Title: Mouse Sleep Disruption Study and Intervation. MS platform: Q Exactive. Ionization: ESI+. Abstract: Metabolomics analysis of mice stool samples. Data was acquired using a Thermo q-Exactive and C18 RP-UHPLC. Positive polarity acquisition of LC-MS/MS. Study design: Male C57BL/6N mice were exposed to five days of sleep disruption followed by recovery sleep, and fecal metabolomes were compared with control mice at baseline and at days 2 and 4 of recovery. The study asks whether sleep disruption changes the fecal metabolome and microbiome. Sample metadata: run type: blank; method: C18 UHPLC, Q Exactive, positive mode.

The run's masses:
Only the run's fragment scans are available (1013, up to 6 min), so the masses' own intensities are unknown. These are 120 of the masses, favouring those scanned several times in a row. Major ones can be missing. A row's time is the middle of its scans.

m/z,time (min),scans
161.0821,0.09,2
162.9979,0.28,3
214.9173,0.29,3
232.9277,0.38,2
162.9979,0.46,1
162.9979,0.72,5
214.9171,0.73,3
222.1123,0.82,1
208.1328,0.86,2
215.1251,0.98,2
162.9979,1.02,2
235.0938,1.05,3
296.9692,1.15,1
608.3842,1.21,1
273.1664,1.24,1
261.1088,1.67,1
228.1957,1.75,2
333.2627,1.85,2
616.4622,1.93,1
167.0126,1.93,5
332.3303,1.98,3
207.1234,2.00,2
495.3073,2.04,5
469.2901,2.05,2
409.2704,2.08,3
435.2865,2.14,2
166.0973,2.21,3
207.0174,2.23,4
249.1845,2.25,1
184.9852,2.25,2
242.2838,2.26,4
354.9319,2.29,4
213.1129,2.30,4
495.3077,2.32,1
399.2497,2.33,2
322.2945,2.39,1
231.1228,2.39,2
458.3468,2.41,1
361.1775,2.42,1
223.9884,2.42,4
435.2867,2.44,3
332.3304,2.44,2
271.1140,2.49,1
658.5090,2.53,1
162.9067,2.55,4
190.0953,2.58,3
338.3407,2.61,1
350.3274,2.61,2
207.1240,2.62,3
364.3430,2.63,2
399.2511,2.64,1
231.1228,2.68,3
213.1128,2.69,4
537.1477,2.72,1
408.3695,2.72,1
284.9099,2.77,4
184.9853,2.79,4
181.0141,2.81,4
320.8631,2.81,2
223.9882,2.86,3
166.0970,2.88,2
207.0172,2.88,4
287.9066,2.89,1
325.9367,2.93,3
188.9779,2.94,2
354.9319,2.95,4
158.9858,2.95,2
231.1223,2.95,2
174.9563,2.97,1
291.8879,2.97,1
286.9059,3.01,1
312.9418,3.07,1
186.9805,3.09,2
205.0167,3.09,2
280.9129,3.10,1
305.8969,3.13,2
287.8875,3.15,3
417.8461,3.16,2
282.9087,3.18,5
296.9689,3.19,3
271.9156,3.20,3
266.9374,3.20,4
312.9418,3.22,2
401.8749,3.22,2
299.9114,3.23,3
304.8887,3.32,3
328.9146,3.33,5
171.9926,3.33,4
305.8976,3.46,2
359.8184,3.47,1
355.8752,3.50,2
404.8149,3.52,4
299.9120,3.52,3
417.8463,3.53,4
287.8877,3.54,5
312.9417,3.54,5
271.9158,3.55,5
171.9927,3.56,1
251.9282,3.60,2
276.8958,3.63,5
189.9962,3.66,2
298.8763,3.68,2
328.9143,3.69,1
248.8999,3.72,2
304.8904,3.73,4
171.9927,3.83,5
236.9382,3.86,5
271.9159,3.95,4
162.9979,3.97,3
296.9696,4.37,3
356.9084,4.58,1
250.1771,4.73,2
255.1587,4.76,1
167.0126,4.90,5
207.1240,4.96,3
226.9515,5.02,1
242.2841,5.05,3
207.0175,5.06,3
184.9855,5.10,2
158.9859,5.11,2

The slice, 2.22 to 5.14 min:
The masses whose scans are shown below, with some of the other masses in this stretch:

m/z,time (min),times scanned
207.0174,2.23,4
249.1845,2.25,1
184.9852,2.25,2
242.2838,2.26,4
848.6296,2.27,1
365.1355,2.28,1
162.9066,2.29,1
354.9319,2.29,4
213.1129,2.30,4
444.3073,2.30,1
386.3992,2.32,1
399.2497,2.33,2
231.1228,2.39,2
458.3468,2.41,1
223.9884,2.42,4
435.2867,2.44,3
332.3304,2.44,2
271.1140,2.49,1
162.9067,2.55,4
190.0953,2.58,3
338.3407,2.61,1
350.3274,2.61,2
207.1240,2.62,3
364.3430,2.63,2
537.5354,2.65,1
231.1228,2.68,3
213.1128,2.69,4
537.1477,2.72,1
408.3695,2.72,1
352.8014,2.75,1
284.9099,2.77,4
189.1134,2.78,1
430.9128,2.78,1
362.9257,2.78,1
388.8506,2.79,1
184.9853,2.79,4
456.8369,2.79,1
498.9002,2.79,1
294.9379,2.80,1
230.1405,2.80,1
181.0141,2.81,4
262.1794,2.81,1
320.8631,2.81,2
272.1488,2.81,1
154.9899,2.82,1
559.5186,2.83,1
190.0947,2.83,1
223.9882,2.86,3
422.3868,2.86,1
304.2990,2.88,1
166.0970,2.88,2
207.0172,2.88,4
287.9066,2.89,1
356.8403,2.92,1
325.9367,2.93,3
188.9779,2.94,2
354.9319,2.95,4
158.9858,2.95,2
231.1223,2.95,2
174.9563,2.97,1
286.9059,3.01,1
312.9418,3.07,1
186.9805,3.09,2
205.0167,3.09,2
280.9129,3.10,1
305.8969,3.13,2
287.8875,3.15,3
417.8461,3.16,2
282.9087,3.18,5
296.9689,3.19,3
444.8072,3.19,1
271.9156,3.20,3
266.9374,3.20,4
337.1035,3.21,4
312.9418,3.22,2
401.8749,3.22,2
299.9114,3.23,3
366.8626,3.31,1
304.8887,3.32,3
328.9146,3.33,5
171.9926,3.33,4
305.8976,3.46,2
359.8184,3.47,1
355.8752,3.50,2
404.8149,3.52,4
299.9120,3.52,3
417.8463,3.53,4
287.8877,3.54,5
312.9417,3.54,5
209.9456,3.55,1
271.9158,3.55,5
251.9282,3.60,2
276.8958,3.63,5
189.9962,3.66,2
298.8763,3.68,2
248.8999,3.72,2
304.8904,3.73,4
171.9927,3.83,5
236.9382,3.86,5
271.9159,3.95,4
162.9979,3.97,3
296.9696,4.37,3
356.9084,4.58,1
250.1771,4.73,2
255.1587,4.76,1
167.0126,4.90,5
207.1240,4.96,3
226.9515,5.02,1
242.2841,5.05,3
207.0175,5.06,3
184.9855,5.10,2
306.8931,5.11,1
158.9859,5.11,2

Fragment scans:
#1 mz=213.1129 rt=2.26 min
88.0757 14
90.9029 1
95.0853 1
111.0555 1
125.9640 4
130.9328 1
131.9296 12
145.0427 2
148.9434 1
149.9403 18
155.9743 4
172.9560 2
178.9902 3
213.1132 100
Ion formula probably C11H17O4+. A better scan would help confirm this.

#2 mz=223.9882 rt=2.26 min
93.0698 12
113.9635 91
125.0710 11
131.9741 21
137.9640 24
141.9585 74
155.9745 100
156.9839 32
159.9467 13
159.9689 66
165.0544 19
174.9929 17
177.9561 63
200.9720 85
Reads as inorganic or metal-containing ion. Confidence 0.80.

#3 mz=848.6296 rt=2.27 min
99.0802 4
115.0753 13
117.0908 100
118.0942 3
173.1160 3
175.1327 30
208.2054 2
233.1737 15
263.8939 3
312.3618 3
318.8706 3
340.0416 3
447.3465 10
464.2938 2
[M+NH4]+ of C42H86O15, probably CC(O)COC(C)COC(C)COC(C)COC(C)COC(C)COC(C)COC(C)COC(C)COC(C)COC(C)COC(C)COC(C)COC(C)CO. Confidence 0.77.
Ranked candidates for C42H86O15 [M+NH4]+: CC(O)COC(C)COC(C)COC(C)COC(C)COC(C)COC(C)COC(C)COC(C)COC(C)COC(C)COC(C)COC(C)COC(C)CO, p=77%; not listed, p=23%
Annotated peaks: 447.3465 C28H47O4+; 233.1737 C12H25O4+; 175.1327 C9H19O3+; 117.0908 C6H13O2+; 115.0753 C6H11O2+

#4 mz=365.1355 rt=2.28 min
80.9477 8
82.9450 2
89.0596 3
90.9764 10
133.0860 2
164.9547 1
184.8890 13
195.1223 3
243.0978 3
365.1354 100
Ion formula probably C20H22NaO5+. Another ion of the same compound would help confirm this.

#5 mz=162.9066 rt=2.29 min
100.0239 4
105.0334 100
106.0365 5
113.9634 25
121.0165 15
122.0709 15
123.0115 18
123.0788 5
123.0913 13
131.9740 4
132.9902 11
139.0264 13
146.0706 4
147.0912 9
No formula scored well. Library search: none.

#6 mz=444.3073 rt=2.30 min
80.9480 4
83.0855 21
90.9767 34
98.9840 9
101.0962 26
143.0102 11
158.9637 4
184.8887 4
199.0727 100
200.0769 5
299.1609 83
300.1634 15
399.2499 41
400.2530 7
C20H47NO7P+; most likely C20H43O7P as [M+NH4]+. No structure assigned. Confidence 0.84.
Ranked candidates for C20H43O7P [M+NH4]+: CCCCCCOCCOP(=O)(OCCOCCCC)OCCOCCCC (in silico), p=10%; not listed, p=90%
Annotated peaks: 399.2499 C18H40O7P+; 299.1609 C12H28O6P+; 199.0727 C6H16O5P+; 143.0102 C2H8O5P+; 101.0962 C6H13O+; 98.9840 H4O4P+; 83.0855 C6H11+

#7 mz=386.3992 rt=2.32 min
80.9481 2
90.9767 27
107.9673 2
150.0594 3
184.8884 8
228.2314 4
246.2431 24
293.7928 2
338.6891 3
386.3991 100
Ion formula probably C24H52NO2+.

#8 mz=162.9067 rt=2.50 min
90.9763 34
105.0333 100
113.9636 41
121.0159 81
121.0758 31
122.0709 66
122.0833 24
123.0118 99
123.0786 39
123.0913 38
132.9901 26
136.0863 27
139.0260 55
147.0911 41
No formula scored well. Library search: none.

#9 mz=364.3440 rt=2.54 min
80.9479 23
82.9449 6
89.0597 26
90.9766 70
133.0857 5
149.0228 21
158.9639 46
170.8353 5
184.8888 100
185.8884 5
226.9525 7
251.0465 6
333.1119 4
Ion formula probably C20H46NO4+. A better scan would help confirm this. Some main peaks are unassigned, so the spectrum may be mixed.

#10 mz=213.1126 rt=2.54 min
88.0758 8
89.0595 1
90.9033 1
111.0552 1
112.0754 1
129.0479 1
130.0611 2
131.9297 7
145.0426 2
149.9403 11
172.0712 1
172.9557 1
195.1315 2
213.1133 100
No formula scored well. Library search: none.

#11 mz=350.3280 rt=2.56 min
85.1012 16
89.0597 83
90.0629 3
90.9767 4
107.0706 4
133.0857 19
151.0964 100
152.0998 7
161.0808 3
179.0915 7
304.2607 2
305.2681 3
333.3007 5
C19H44NO4+; most likely C19H40O4 as [M+NH4]+. No structure assigned. A better scan would help confirm this. Confidence 0.80.
Ranked candidates for C19H40O4 [M+NH4]+: 2-[2-(2-tridecoxyethoxy)ethoxy]ethanol, CCCCCCCCCCCCCOCCOCCOCCO, p=46%; 2-[2-[2-(11-methyldodecoxy)ethoxy]ethoxy]ethanol, CC(C)CCCCCCCCCCOCCOCCOCCO, p=6%; not listed, p=48%
Annotated peaks: 333.3007 C19H41O4+; 151.0964 C6H15O4+; 107.0706 C4H11O3+; 85.1012 C6H13+

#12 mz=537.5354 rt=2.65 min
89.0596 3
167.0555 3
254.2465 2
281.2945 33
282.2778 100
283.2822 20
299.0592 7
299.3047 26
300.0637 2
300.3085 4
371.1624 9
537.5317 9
[M+H]+ of C34H68N2O2; a weak lead is N-[2-(hexadecanoylamino)ethyl]hexadecanamide, CCCCCCCCCCCCCCCC(=O)NCCNC(=O)CCCCCCCCCCCCCCC or something close to it. Confidence 0.67.
Annotated peaks: 537.5317 precursor; 299.3047 C18H39N2O+; 282.2778 C18H36NO+; 281.2945 C18H37N2+

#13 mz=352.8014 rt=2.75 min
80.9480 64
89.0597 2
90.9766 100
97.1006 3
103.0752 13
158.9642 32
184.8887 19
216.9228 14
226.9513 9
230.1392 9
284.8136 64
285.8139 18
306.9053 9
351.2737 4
Reads as inorganic or metal-containing ion. Confidence 0.80.

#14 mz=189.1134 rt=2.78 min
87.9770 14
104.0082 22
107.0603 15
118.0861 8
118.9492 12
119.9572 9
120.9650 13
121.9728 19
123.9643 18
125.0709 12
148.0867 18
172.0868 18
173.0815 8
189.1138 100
Composition C10H13N4+; not identified further. Possibly formed in the source.

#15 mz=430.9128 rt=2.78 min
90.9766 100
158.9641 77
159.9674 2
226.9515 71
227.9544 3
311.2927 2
Reads as salt cluster ion. Confidence 0.80.

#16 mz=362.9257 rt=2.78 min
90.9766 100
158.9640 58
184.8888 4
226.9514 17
Reads as salt cluster ion. Confidence 0.80.

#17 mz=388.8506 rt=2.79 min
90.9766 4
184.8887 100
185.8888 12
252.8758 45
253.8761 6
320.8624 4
Reads as inorganic or metal-containing ion. Confidence 0.80.

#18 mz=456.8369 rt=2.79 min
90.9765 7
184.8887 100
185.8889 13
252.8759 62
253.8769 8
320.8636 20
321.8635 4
Reads as inorganic or metal-containing ion. Confidence 0.80.

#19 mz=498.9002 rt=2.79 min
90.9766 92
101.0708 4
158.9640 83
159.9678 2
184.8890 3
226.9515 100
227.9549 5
Reads as salt cluster ion. Confidence 0.96.

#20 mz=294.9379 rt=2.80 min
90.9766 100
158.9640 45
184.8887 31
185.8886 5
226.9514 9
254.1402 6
Reads as salt cluster ion. Confidence 0.80.

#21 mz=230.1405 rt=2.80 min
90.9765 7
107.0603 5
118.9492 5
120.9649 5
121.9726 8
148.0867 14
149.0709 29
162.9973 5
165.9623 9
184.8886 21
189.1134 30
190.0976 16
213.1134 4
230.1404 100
Ion formula probably C12H16N5+.

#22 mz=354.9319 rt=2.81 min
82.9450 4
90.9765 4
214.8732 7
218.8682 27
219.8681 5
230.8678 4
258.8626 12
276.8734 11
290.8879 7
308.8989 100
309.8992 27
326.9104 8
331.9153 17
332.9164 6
Reads as inorganic or metal-containing ion. Confidence 0.80.

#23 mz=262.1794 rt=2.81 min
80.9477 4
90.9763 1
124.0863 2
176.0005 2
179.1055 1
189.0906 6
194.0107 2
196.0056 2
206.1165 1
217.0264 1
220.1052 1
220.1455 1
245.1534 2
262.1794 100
Ion formula probably C16H24NO2+.

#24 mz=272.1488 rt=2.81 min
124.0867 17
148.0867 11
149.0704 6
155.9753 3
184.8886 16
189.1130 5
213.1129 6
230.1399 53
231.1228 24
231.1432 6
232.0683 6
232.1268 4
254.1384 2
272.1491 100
Ion formula probably C14H18N5O+. Another ion of the same compound would help confirm this. Confidence 0.83.
Annotated peaks: 272.1491 precursor; 231.1228 C12H15N4O+; 230.1399 C12H16N5+; 213.1129 C12H13N4+; 189.1130 C10H13N4+; 149.0704 C8H9N2O+; 148.0867 C8H10N3+; 124.0867 C6H10N3+

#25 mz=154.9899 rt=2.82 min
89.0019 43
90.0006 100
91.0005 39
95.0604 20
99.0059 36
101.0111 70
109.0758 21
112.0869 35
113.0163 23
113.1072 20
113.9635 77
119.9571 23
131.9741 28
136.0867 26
Likely iron adduct ion: FeC4H7N2O+. A better scan would help confirm this. Confidence 0.90.

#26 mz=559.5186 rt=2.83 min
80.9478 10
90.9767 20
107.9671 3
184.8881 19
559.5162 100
Ion formula probably C34H68N2NaO2+. Another ion of the same compound would help confirm this.

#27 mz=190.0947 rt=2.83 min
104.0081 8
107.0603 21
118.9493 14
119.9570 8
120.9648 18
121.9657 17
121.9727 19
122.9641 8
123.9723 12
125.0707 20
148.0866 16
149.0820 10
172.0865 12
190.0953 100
No formula scored well. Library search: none.

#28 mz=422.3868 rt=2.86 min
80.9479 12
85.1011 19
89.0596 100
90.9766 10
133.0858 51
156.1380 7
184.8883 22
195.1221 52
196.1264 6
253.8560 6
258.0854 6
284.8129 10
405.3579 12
[M+NH4]+ of C23H48O5; a weak lead is 2-[2-[2-(2-pentadecoxyethoxy)ethoxy]ethoxy]ethanol, CCCCCCCCCCCCCCCOCCOCCOCCOCCO or something close to it. Confidence 0.52. Class: Organooxygen compounds.
Annotated peaks: 405.3579 C23H49O5+; 195.1221 C8H19O5+; 156.1380 C9H18NO+; 85.1011 C6H13+

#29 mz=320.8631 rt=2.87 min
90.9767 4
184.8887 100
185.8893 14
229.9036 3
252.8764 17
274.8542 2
Reads as inorganic or metal-containing ion. Confidence 0.80.

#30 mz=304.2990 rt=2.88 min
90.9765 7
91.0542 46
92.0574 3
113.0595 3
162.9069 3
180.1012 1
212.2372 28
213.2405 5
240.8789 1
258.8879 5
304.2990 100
Benzododecinium, CCCCCCCCCCCC[N+](C)(C)Cc1ccccc1 or a close isomer (C21H38N, [M]+). A better scan would help confirm this. Confidence 0.90.
Annotated peaks: 304.2990 precursor; 212.2372 C14H30N+; 91.0542 C7H7+

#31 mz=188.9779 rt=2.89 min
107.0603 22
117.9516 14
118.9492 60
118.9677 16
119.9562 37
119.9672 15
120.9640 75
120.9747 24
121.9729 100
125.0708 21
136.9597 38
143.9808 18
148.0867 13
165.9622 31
Reads as inorganic or metal-containing ion. Confidence 0.80.

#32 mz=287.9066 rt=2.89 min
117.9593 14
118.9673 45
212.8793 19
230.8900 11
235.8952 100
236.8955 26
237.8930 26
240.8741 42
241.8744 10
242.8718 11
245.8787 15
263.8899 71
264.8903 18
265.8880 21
Reads as inorganic or metal-containing ion. Confidence 0.80.

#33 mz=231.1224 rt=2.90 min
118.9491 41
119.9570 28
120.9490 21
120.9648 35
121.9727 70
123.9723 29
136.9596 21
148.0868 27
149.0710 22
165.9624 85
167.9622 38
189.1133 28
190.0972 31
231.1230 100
Ion formula probably C12H15N4O+. A better scan would help confirm this. Some main peaks are unassigned, so the spectrum may be mixed.

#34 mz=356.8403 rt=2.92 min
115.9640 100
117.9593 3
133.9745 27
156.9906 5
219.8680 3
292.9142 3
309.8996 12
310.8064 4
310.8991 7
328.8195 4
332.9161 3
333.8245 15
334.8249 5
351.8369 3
Reads as inorganic or metal-containing ion. Confidence 0.80.

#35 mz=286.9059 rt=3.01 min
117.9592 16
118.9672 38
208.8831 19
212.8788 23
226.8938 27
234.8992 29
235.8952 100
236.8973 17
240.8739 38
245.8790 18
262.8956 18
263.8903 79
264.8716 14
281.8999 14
Reads as inorganic or metal-containing ion. Confidence 0.80.

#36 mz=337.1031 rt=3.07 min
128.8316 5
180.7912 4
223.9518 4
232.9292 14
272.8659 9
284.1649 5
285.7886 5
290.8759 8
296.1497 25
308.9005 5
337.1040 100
Composition C18H18NaO5+; not identified further. Another ion of the same compound would help confirm this.

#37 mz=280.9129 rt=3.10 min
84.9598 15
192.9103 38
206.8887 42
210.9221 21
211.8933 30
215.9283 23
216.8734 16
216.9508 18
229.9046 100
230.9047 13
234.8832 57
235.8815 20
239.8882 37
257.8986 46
Reads as inorganic or metal-containing ion. Confidence 0.80.

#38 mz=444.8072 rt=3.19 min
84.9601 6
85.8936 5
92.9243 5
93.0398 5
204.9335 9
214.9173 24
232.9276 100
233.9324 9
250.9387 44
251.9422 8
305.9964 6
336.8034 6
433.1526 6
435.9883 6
Reads as inorganic or metal-containing ion. Confidence 0.80.

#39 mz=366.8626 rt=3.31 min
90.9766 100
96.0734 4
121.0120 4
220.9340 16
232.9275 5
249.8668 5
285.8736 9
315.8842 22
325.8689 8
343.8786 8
Reads as inorganic or metal-containing ion. Confidence 0.80.

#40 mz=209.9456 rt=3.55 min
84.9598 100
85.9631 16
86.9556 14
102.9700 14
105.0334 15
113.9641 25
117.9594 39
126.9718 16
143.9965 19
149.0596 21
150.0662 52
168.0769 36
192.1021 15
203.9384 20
Reads as inorganic or metal-containing ion. Confidence 0.80.

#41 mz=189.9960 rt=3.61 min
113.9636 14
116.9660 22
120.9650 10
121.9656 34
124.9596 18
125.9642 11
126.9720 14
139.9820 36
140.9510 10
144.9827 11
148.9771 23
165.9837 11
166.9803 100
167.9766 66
Reads as inorganic or metal-containing ion. Confidence 0.80.

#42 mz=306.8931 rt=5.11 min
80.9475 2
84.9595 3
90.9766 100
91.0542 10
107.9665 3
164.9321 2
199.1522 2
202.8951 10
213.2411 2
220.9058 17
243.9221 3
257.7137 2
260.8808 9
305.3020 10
Reads as inorganic or metal-containing ion. Confidence 0.80.

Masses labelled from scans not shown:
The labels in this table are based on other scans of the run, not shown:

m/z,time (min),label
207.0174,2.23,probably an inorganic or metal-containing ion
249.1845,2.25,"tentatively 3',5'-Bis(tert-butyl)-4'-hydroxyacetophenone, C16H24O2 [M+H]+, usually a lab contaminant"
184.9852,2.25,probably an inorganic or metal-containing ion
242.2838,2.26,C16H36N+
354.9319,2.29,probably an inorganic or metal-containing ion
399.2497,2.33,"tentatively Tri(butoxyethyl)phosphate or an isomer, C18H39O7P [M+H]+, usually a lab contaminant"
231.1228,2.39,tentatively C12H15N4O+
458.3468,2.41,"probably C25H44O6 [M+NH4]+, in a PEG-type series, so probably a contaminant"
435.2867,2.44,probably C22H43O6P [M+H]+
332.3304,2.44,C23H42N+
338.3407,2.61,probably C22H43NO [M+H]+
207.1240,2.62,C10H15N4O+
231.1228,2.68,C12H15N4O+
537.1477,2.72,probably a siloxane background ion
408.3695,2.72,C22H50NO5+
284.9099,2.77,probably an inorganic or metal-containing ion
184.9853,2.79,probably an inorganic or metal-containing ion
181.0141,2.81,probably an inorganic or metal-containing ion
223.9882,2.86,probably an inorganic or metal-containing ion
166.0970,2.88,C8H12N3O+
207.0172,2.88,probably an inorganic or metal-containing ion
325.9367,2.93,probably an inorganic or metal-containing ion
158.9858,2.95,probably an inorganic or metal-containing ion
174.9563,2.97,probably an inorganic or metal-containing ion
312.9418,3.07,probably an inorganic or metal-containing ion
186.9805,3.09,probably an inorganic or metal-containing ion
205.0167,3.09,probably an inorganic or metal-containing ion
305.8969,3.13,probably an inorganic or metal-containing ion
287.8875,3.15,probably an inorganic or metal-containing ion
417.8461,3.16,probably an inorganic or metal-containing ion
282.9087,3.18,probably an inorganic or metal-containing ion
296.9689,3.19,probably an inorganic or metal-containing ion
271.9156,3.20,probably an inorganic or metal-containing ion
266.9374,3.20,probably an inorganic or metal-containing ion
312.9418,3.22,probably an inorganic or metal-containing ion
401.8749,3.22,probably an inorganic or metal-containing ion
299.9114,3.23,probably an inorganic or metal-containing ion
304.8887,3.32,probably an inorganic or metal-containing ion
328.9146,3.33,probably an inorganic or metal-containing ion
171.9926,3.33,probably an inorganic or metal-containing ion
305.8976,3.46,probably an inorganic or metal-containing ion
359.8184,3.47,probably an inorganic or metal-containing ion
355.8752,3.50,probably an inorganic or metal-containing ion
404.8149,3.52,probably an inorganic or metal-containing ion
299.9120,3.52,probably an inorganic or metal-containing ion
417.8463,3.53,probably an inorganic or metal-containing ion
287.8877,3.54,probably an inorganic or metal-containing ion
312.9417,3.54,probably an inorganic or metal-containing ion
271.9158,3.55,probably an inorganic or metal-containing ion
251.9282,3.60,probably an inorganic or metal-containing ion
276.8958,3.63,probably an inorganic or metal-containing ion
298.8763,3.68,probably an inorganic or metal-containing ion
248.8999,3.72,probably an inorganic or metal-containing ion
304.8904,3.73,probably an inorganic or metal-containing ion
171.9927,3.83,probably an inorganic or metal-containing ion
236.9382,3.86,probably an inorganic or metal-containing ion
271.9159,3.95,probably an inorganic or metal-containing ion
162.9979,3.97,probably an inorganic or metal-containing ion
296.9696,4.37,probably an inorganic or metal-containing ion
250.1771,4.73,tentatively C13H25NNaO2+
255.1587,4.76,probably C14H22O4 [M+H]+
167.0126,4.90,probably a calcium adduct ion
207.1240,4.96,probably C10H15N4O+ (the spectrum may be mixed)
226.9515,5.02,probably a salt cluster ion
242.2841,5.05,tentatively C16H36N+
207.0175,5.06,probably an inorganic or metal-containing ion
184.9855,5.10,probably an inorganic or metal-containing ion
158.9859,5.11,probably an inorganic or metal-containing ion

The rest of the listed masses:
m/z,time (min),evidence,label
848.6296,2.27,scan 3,"likely CC(O)COC(C)COC(C)COC(C)COC(C)COC(C)COC(C)COC(C)COC(C)COC(C)COC(C)COC(C)COC(C)COC(C)CO, C42H86O15 [M+NH4]+, usually a lab contaminant"
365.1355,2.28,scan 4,tentatively C20H22NaO5+
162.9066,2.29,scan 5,unknown
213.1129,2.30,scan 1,tentatively C11H17O4+
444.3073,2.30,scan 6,probably C20H43O7P [M+NH4]+
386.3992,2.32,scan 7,tentatively C24H52NO2+
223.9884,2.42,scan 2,probably an inorganic or metal-containing ion
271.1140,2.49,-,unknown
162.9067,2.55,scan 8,unknown
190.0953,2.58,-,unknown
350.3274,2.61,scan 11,probably C19H40O4 [M+NH4]+
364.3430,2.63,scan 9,tentatively C20H46NO4+ (the spectrum may be mixed)
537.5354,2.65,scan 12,"tentatively N-[2-(hexadecanoylamino)ethyl]hexadecanamide or an isomer, C34H68N2O2 [M+H]+, usually a lab contaminant"
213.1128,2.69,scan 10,unknown
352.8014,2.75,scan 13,probably an inorganic or metal-containing ion
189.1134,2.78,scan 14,probably C10H13N4+
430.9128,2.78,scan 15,probably a salt cluster ion
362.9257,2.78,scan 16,probably a salt cluster ion
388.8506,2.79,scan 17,probably an inorganic or metal-containing ion
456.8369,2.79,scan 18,probably an inorganic or metal-containing ion
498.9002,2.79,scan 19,probably a salt cluster ion
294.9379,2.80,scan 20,probably a salt cluster ion
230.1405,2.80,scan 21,tentatively C12H16N5+
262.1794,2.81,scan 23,tentatively C16H24NO2+
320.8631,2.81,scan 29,probably an inorganic or metal-containing ion
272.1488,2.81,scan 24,tentatively C14H18N5O+
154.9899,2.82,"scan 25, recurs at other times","probably an iron adduct ion (perhaps background, or a peak's tail)"
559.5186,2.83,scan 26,tentatively C34H68N2NaO2+
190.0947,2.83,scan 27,unknown
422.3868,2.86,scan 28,"tentatively 2-[2-[2-(2-pentadecoxyethoxy)ethoxy]ethoxy]ethanol or an isomer, C23H48O5 [M+NH4]+, usually a lab contaminant"
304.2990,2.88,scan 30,"likely Benzododecinium or an isomer, C21H38N [M]+, usually a lab contaminant"
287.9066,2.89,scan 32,probably an inorganic or metal-containing ion
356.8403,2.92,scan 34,probably an inorganic or metal-containing ion
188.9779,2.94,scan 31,probably an inorganic or metal-containing ion
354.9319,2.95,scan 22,probably an inorganic or metal-containing ion
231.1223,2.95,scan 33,tentatively C12H15N4O+ (the spectrum may be mixed)
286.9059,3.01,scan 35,probably an inorganic or metal-containing ion
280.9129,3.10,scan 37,probably an inorganic or metal-containing ion
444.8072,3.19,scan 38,probably an inorganic or metal-containing ion
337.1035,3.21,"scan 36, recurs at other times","probably C18H18NaO5+ (perhaps background, or a peak's tail)"
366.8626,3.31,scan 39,probably an inorganic or metal-containing ion
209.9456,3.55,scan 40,probably an inorganic or metal-containing ion
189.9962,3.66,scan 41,probably an inorganic or metal-containing ion
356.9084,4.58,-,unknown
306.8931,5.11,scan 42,probably an inorganic or metal-containing ion